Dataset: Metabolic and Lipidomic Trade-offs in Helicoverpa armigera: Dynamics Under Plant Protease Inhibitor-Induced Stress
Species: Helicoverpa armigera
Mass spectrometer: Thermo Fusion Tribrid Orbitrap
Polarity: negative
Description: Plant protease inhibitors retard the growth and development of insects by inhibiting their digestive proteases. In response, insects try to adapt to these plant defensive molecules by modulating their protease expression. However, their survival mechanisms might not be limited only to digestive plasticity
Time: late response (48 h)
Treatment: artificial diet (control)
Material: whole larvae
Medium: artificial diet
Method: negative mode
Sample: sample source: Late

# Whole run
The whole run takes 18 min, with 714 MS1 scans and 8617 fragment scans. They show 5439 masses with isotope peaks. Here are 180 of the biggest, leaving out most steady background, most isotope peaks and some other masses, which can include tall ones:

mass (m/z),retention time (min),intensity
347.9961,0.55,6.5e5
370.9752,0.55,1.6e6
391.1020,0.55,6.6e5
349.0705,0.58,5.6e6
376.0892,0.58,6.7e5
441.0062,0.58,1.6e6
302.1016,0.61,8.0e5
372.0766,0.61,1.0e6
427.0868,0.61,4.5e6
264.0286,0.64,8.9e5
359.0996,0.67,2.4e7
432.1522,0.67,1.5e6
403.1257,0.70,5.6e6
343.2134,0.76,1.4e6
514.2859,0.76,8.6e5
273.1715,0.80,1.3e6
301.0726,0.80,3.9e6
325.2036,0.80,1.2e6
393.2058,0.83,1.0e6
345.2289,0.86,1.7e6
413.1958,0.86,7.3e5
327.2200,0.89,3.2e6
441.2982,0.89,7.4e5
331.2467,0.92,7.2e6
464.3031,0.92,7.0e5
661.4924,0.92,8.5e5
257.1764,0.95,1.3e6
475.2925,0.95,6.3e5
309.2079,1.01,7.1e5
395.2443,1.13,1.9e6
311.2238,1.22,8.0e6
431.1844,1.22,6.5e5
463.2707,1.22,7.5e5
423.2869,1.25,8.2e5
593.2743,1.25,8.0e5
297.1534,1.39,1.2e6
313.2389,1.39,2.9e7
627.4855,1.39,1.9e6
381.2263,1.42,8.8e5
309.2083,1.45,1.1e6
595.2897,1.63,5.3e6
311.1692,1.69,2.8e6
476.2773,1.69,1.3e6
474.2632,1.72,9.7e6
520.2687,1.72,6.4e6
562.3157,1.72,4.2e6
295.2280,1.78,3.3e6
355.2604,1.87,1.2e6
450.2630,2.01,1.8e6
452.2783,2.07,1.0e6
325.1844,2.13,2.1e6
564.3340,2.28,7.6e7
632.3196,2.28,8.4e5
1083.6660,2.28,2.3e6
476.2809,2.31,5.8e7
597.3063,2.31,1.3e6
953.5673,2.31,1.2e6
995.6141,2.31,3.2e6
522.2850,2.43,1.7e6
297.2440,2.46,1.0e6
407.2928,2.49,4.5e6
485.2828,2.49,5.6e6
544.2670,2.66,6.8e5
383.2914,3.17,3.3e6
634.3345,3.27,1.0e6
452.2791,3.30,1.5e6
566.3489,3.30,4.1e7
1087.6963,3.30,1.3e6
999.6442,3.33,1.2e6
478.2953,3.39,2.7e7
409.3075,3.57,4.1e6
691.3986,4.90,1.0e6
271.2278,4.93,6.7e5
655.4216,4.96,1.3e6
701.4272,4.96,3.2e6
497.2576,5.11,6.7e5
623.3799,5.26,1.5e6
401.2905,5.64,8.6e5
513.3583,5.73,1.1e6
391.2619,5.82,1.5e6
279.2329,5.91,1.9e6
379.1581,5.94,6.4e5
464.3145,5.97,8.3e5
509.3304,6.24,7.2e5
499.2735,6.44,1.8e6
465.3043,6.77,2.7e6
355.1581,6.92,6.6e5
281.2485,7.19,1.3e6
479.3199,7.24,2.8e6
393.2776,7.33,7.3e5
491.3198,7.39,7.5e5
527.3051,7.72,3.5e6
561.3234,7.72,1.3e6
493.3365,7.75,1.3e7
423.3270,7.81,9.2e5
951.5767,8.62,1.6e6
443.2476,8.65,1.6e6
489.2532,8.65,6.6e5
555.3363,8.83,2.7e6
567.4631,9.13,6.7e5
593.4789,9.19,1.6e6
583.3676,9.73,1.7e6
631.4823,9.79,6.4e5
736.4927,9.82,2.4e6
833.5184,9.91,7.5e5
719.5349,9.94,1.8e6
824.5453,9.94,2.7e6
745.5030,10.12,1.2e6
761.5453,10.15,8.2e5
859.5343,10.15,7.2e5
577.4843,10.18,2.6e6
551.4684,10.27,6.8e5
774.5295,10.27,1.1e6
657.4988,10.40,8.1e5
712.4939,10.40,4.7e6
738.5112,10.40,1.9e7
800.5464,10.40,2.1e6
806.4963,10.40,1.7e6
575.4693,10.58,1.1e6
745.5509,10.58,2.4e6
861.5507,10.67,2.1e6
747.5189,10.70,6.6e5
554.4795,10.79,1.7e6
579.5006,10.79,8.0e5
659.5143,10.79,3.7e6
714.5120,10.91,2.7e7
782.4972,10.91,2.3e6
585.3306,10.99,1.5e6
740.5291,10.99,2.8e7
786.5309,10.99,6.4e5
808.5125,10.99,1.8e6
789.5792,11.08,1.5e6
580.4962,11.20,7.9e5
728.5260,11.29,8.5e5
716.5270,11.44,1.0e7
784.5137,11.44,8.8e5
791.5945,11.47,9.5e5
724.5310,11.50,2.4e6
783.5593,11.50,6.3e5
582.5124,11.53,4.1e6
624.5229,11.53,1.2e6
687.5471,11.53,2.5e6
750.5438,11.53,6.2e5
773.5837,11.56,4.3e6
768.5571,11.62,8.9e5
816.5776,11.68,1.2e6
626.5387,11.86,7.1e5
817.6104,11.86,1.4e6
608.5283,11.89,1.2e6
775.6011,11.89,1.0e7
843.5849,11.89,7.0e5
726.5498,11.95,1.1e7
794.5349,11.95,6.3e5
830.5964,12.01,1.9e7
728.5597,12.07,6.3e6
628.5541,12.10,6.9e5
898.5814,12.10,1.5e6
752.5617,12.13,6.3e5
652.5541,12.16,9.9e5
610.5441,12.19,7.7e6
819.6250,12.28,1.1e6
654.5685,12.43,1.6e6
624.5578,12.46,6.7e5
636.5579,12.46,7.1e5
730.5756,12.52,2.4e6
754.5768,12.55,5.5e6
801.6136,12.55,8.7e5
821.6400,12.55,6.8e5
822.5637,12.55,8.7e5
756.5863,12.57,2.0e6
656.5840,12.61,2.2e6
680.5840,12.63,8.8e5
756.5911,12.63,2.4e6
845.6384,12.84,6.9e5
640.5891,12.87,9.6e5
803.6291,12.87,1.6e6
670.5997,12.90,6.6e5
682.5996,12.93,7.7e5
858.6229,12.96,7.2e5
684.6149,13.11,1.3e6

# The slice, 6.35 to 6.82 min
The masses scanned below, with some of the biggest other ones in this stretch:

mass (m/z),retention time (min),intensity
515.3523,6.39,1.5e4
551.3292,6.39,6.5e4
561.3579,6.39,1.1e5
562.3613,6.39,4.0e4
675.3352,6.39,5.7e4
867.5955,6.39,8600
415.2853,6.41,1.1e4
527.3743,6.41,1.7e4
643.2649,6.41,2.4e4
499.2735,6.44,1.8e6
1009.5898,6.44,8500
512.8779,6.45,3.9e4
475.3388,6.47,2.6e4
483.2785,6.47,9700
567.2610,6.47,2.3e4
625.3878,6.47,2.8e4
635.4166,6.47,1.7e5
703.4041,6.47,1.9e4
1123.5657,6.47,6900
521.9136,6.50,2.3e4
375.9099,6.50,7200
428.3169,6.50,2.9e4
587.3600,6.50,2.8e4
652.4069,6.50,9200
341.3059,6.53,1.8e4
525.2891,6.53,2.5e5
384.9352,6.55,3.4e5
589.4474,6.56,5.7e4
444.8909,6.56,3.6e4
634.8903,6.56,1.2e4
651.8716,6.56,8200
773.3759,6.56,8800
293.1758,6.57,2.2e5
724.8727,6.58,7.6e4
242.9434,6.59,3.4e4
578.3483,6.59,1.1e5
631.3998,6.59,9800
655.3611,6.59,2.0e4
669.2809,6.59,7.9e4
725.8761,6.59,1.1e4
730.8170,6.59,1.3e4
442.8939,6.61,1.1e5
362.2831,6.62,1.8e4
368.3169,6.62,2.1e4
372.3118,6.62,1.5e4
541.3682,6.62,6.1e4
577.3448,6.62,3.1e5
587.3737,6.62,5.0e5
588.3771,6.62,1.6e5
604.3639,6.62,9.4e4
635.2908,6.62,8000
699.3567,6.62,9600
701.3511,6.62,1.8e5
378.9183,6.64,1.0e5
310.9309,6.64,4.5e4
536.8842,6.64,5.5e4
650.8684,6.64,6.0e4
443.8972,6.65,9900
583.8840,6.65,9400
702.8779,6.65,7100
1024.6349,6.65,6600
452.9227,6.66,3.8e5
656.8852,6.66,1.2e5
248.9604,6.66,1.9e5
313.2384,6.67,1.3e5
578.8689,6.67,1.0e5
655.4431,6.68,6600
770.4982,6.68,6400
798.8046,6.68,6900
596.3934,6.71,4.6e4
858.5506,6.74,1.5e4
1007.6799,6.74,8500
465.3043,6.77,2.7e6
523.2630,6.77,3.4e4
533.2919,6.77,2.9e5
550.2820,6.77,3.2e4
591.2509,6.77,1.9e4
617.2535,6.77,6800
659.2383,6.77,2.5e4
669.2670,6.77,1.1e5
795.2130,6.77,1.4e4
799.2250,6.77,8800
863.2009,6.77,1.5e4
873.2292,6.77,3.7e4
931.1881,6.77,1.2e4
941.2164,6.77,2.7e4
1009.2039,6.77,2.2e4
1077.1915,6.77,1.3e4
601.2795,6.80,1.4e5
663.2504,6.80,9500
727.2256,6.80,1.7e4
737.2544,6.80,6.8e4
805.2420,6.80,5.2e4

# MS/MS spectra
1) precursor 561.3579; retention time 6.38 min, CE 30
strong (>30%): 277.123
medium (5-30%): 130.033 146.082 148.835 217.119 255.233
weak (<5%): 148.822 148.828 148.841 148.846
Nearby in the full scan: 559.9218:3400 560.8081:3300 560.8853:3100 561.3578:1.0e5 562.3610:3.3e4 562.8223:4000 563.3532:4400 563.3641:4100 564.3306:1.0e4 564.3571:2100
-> Peaks explained: 255.233 C16H31O2-, 146.082 C6H12NO3-. Composition C28H53N2O7S-; not identified further.

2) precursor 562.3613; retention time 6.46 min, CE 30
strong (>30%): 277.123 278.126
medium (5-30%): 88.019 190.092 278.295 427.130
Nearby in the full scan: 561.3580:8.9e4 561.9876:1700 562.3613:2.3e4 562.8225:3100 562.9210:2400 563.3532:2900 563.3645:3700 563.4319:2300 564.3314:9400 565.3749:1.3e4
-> Ion formula probably C28H53N2O7S-. The selected precursor is its M+1 isotope peak.

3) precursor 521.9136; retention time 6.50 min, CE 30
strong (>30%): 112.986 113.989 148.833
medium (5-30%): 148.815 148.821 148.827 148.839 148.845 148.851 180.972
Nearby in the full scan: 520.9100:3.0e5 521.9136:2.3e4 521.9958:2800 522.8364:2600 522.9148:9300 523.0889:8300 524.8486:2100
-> Reads as inorganic or metal-containing ion.

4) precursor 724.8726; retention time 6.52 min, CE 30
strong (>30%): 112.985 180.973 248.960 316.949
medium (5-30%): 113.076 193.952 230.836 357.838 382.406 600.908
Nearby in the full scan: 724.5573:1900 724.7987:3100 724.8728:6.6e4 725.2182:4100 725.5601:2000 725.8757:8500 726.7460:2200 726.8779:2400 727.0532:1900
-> Reads as salt cluster ion (C11H7O18F6Na8-).

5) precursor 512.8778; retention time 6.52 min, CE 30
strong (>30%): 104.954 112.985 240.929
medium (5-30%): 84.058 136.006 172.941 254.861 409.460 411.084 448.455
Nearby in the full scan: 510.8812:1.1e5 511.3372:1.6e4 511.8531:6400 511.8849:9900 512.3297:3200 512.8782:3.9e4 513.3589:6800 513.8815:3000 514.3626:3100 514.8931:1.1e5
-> Reads as inorganic or metal-containing ion.

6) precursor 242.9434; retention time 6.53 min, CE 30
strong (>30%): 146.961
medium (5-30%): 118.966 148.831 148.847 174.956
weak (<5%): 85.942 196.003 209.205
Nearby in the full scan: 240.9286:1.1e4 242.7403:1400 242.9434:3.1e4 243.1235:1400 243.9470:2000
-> Reads as inorganic or metal-containing ion.

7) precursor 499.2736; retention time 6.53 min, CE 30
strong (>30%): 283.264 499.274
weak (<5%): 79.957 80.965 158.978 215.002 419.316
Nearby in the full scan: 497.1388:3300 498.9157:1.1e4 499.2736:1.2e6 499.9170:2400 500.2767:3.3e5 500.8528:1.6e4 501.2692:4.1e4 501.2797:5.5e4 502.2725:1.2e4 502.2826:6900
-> Ion formula probably C26H43O7S-.

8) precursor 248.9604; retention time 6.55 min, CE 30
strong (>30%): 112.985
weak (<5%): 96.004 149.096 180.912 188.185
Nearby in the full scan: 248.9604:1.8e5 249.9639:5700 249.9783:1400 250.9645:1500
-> Reads as inorganic or metal-containing ion.

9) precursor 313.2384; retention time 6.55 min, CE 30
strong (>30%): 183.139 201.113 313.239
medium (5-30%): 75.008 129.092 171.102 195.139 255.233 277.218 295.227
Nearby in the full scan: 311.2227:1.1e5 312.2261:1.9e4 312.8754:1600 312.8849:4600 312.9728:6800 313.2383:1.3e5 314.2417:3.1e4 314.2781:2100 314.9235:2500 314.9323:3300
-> Peaks explained: 295.227 C18H31O3-, 201.113 C10H17O4-, 183.139 C11H19O2-, 129.092 C7H13O2-. Composition C18H33O4-; not identified further. Likely class: Fatty Acyls.

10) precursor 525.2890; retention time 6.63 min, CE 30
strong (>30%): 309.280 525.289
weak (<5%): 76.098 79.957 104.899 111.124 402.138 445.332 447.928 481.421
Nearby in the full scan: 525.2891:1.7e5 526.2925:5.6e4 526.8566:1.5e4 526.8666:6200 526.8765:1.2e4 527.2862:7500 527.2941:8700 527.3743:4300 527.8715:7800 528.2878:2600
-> Candidate ion formulas, none certain: C28H45O7S-, score 0.33.

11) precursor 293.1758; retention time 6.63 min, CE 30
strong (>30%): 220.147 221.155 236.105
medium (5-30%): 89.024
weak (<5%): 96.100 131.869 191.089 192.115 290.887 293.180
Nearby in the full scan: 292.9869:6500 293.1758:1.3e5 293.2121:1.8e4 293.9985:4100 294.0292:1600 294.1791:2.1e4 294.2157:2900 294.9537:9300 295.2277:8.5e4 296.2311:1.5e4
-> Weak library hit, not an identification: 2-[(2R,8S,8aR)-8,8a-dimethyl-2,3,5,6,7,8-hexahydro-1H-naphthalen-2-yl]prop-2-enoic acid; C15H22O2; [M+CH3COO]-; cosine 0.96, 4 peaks. Candidate ion formulas, none certain: C17H25O4-, score 0.88. Assuming C17H25O4-: assigned ions: 221.155 C14H21O2-, 89.024 C3H5O3-.

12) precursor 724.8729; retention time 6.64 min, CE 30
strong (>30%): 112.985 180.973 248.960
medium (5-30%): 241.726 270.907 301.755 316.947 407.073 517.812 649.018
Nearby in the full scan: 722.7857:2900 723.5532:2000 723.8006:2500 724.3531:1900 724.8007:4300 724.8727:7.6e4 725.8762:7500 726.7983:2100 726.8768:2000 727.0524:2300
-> Reads as salt cluster ion (C11H7O18F6Na8-).

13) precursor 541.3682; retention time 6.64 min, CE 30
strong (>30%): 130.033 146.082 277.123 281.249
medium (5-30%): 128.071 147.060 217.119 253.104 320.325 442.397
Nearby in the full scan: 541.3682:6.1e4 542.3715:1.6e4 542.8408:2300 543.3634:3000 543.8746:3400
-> Fragments: 281.249 C18H33O2-, 217.119 C9H17N2O4-, 147.060 C5H11N2OS-, 146.082 C6H12NO3-, 130.033 C5H8NOS-, 128.071 C6H10NO2-. Ion C29H53N2O5S-, likely [M-H]- of C29H54N2O5S; structure open.

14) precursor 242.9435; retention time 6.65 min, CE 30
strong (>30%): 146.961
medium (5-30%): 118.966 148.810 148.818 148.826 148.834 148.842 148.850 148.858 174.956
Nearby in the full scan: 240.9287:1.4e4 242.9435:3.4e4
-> Reads as inorganic or metal-containing ion.

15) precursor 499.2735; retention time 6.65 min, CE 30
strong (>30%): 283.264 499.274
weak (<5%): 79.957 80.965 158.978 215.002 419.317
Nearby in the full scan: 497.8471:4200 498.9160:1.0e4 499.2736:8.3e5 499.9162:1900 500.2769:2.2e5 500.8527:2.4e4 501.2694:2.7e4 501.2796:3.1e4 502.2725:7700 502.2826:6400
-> Ion formula probably C26H43O7S-.

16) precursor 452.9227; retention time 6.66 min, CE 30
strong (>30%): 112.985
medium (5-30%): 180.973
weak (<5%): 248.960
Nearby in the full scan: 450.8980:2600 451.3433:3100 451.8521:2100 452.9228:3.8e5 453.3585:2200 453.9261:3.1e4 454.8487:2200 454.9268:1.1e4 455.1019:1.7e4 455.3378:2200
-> Reads as salt cluster ion (C7H7O14Na6-).

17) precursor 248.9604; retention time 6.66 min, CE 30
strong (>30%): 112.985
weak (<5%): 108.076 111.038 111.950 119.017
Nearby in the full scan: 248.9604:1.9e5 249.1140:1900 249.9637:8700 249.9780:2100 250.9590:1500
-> Reads as inorganic or metal-containing ion.

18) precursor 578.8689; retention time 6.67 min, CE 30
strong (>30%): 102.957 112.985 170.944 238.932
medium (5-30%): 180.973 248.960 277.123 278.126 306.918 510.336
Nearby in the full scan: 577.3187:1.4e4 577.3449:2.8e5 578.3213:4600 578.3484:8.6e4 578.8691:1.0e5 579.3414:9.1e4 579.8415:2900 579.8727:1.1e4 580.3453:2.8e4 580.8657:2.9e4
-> Reads as inorganic or metal-containing ion. The spectrum may be mixed.

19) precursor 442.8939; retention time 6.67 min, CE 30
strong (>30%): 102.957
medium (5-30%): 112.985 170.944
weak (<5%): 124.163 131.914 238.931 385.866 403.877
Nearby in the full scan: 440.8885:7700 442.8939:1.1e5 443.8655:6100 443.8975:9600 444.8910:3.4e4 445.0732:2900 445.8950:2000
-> Reads as inorganic or metal-containing ion.

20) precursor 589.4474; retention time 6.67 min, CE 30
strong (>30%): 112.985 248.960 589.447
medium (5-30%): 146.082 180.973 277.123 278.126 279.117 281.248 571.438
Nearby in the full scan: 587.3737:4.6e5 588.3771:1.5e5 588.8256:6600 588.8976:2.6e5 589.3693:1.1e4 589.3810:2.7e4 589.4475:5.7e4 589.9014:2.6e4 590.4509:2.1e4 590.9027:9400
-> Ion formula probably C36H61O6-. Another ion of the same compound would help confirm this. Some main peaks are unassigned, so the spectrum may be mixed. The spectrum may be mixed.

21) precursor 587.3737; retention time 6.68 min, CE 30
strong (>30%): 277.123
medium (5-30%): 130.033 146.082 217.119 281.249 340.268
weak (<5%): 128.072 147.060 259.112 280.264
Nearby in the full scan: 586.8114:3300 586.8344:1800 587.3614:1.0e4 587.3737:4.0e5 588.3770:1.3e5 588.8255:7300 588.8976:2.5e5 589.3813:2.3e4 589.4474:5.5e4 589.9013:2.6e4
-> Appears at about the same time as scan 13, and the two masses fit one molecule, C29H54N2O5S, as [M-H]- there and [M+HCOO]- here. That would make the ion C30H55N2O7S-.

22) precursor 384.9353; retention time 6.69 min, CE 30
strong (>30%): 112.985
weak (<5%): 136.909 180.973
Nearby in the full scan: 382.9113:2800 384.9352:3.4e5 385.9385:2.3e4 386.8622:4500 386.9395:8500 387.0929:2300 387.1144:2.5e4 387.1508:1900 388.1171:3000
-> Reads as salt cluster ion (C6O6F9Na2-).

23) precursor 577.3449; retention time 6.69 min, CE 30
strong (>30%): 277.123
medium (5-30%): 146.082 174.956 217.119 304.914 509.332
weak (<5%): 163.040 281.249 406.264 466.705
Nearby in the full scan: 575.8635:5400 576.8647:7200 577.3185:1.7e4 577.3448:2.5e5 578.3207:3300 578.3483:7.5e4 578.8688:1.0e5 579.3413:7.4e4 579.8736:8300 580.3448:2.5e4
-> Appears at about the same time as scan 13, and together they fit one molecule, C29H54N2O5S, as [M-H]- there and [M+Cl]- here. So this ion is probably C29H54ClN2O5S-.

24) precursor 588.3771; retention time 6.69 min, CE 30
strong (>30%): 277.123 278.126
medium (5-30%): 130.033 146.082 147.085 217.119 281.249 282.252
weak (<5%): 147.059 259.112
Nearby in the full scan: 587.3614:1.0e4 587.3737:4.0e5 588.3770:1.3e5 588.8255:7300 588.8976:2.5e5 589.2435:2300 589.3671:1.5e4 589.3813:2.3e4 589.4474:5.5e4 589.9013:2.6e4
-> Ion formula probably C30H55N2O7S-. The selected precursor is its M+1 isotope peak. The spectrum may be mixed.

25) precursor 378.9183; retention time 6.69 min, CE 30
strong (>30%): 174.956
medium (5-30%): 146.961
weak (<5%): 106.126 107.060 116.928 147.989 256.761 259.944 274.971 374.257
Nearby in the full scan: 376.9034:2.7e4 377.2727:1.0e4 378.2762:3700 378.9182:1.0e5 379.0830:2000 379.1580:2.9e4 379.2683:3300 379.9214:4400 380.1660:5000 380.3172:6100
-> Reads as inorganic or metal-containing ion. This scan alone may not settle the call.

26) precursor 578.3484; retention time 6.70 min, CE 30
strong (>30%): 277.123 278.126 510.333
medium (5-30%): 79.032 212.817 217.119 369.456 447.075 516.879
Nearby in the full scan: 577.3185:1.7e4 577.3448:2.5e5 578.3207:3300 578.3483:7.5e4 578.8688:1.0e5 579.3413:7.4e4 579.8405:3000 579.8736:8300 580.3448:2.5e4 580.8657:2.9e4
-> A weak lead: LPC 18:2, C26H50NO7P, [M+CH3COO]-. The spectrum may be mixed.

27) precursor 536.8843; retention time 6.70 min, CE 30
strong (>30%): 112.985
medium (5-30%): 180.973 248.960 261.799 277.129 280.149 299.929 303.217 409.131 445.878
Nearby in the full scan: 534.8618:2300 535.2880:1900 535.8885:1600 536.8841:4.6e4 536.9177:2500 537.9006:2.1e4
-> Reads as inorganic or metal-containing ion.

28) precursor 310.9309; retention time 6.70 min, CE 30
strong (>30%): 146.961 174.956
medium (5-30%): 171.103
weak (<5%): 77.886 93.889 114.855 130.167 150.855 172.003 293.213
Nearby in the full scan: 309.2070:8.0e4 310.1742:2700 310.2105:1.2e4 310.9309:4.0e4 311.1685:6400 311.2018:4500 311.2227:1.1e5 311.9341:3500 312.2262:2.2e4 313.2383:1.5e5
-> Reads as inorganic or metal-containing ion. The spectrum may be mixed.

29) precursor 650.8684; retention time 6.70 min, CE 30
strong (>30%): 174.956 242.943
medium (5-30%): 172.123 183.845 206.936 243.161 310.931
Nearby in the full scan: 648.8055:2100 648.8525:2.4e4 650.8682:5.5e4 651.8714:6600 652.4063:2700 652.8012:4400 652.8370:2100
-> Reads as inorganic or metal-containing ion. This scan alone may not settle the call.

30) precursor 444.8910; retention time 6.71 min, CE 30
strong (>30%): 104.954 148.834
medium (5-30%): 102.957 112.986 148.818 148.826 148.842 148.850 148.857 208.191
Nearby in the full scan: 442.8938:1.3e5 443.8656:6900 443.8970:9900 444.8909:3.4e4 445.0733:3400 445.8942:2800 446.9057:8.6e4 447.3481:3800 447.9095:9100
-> Reads as inorganic or metal-containing ion.

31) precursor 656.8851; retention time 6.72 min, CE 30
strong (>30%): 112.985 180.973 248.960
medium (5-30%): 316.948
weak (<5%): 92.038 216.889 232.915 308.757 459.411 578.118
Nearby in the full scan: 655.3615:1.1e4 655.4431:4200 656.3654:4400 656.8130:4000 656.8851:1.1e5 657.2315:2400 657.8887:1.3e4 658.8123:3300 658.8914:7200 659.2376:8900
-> Reads as inorganic or metal-containing ion.

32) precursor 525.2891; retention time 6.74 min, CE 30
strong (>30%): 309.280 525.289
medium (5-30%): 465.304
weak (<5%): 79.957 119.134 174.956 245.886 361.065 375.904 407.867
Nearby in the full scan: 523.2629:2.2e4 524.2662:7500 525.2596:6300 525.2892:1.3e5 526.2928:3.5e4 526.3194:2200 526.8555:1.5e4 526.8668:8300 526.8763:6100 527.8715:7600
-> Candidate ion formulas, none certain: C28H45O7S-, score 0.14.

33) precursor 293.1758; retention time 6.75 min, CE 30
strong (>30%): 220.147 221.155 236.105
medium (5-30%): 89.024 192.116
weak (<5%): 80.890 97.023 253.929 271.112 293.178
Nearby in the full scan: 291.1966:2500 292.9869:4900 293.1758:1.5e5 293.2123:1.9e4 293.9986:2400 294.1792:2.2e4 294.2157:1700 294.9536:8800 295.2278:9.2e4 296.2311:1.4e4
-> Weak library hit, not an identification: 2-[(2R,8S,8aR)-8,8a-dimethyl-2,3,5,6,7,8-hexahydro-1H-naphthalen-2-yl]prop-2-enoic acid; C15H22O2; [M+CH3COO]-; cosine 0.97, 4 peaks. Candidate ion formulas, none certain: C17H25O4-, score 0.88.

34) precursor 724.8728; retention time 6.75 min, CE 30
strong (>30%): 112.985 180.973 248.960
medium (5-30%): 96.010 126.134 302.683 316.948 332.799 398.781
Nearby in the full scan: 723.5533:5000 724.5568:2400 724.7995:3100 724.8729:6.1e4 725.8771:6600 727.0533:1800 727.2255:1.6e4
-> Reads as salt cluster ion (C11H7O18F6Na8-).

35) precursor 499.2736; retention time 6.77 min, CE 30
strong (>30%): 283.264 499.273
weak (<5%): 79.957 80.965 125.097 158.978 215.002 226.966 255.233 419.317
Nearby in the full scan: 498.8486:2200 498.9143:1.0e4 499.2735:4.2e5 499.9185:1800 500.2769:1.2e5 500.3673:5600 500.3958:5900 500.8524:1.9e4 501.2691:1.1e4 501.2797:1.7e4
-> Ion formula probably C26H43O7S-.

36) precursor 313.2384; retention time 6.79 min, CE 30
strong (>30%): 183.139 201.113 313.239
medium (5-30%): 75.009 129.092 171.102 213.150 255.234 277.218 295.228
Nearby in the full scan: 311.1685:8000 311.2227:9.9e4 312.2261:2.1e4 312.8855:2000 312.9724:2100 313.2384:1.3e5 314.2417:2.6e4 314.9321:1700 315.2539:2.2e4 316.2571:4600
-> Fragments: 295.228 C18H31O3-, 201.113 C10H17O4-, 183.139 C11H19O2-, 129.092 C7H13O2-. Composition C18H33O4-; not identified further. Likely class: Fatty Acyls. Possibly formed in the source.

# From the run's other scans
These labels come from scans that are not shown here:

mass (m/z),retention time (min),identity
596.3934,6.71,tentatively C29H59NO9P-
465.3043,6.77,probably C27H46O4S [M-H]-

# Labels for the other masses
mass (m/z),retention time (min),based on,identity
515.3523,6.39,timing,probably [M-H]- of the molecule that gives 561.3579 (C27H52N2O5S)
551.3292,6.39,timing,probably [M+Cl]- of the molecule that gives 561.3579 (C27H52N2O5S)
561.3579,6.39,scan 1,"C28H53N2O7S-, which with 515.3523 and 551.3292 fits [M+HCOO]- of C27H52N2O5S"
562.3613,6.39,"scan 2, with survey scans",probably an isotope peak of 561.3579
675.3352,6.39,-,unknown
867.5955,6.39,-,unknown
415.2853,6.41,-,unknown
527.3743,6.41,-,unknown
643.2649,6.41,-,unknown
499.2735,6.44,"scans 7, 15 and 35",tentatively C26H43O7S-
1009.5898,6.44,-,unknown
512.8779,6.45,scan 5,probably an inorganic or metal-containing ion
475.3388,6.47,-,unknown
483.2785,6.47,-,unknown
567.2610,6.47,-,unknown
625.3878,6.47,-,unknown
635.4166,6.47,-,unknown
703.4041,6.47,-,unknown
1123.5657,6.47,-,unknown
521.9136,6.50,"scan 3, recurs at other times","probably an inorganic or metal-containing ion (perhaps background, or a peak's tail)"
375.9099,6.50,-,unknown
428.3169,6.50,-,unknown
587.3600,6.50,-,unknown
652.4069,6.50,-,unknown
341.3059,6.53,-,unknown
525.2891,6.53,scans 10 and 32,unknown
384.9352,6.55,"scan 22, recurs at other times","probably a salt cluster ion (perhaps background, or a peak's tail)"
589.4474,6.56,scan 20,tentatively C36H61O6- (the spectrum may be mixed)
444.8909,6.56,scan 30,probably an inorganic or metal-containing ion
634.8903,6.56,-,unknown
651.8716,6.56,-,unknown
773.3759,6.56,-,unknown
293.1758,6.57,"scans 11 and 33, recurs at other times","unknown (perhaps background, or a peak's tail)"
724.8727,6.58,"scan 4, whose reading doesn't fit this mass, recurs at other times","unknown (perhaps background, or a peak's tail)"
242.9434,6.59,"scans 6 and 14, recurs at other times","probably an inorganic or metal-containing ion (perhaps background, or a peak's tail)"
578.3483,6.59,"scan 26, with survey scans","probably an isotope peak of 577.3448, and not the ion that its scan alone suggests"
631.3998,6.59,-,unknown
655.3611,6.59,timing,probably [M+CF3COO]- of the molecule that gives 577.3448 (C29H54N2O5S)
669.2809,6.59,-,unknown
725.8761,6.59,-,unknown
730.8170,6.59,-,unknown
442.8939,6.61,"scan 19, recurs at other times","probably an inorganic or metal-containing ion (perhaps background, or a peak's tail)"
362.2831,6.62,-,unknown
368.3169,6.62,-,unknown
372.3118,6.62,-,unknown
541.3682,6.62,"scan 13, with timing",probably [M-H]- of the molecule that gives 577.3448 (C29H54N2O5S)
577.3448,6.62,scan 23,probably C29H54N2O5S [M+Cl]-
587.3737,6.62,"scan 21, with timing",probably [M+HCOO]- of the molecule that gives 577.3448 (C29H54N2O5S)
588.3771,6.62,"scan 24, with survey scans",probably an isotope peak of 587.3737
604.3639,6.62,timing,probably [M+NO3]- of the molecule that gives 577.3448 (C29H54N2O5S)
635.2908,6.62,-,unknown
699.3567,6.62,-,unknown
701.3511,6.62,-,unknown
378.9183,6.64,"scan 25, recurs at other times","probably an inorganic or metal-containing ion (perhaps background, or a peak's tail)"
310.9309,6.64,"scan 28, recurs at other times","probably an inorganic or metal-containing ion (perhaps background, or a peak's tail)"
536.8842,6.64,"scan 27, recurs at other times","probably an inorganic or metal-containing ion (perhaps background, or a peak's tail)"
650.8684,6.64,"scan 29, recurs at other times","probably an inorganic or metal-containing ion (perhaps background, or a peak's tail)"
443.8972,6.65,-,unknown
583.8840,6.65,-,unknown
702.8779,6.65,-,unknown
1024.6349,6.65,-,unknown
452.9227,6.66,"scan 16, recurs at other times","probably a salt cluster ion (perhaps background, or a peak's tail)"
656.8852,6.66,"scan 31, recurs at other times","probably an inorganic or metal-containing ion (perhaps background, or a peak's tail)"
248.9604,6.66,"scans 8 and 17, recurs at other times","probably an inorganic or metal-containing ion (perhaps background, or a peak's tail)"
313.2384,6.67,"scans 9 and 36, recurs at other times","C18H33O4- (perhaps background, or a peak's tail)"
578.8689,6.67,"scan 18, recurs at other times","probably an inorganic or metal-containing ion (perhaps background, or a peak's tail)"
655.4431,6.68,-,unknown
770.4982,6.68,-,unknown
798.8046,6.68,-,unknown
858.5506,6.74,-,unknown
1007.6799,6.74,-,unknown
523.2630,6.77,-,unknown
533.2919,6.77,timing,probably [M-H+HCOONa]- of the molecule that gives 465.3043 (C27H46O4S)
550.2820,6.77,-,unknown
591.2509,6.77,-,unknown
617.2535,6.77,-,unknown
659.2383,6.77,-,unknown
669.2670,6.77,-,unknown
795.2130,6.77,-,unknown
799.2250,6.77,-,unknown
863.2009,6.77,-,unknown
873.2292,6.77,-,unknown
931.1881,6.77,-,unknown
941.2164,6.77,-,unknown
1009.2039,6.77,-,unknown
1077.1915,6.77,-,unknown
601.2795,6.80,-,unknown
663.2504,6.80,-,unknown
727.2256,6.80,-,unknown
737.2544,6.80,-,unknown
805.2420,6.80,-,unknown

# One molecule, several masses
- At 6.39 min, 3 masses probably come from one molecule, C27H52N2O5S: 561.3579 [M+HCOO]-, 515.3523 [M-H]- and 551.3292 [M+Cl]-.
- At 6.62 min, 5 masses probably come from one molecule, C29H54N2O5S: 577.3448 [M+Cl]-, 541.3682 [M-H]-, 587.3737 [M+HCOO]-, 604.3639 [M+NO3]- and 655.3611 [M+CF3COO]-.
- At 6.77 min, 2 masses probably come from one molecule, C27H46O4S: 465.3043 [M-H]- and 533.2919 [M-H+HCOONa]-.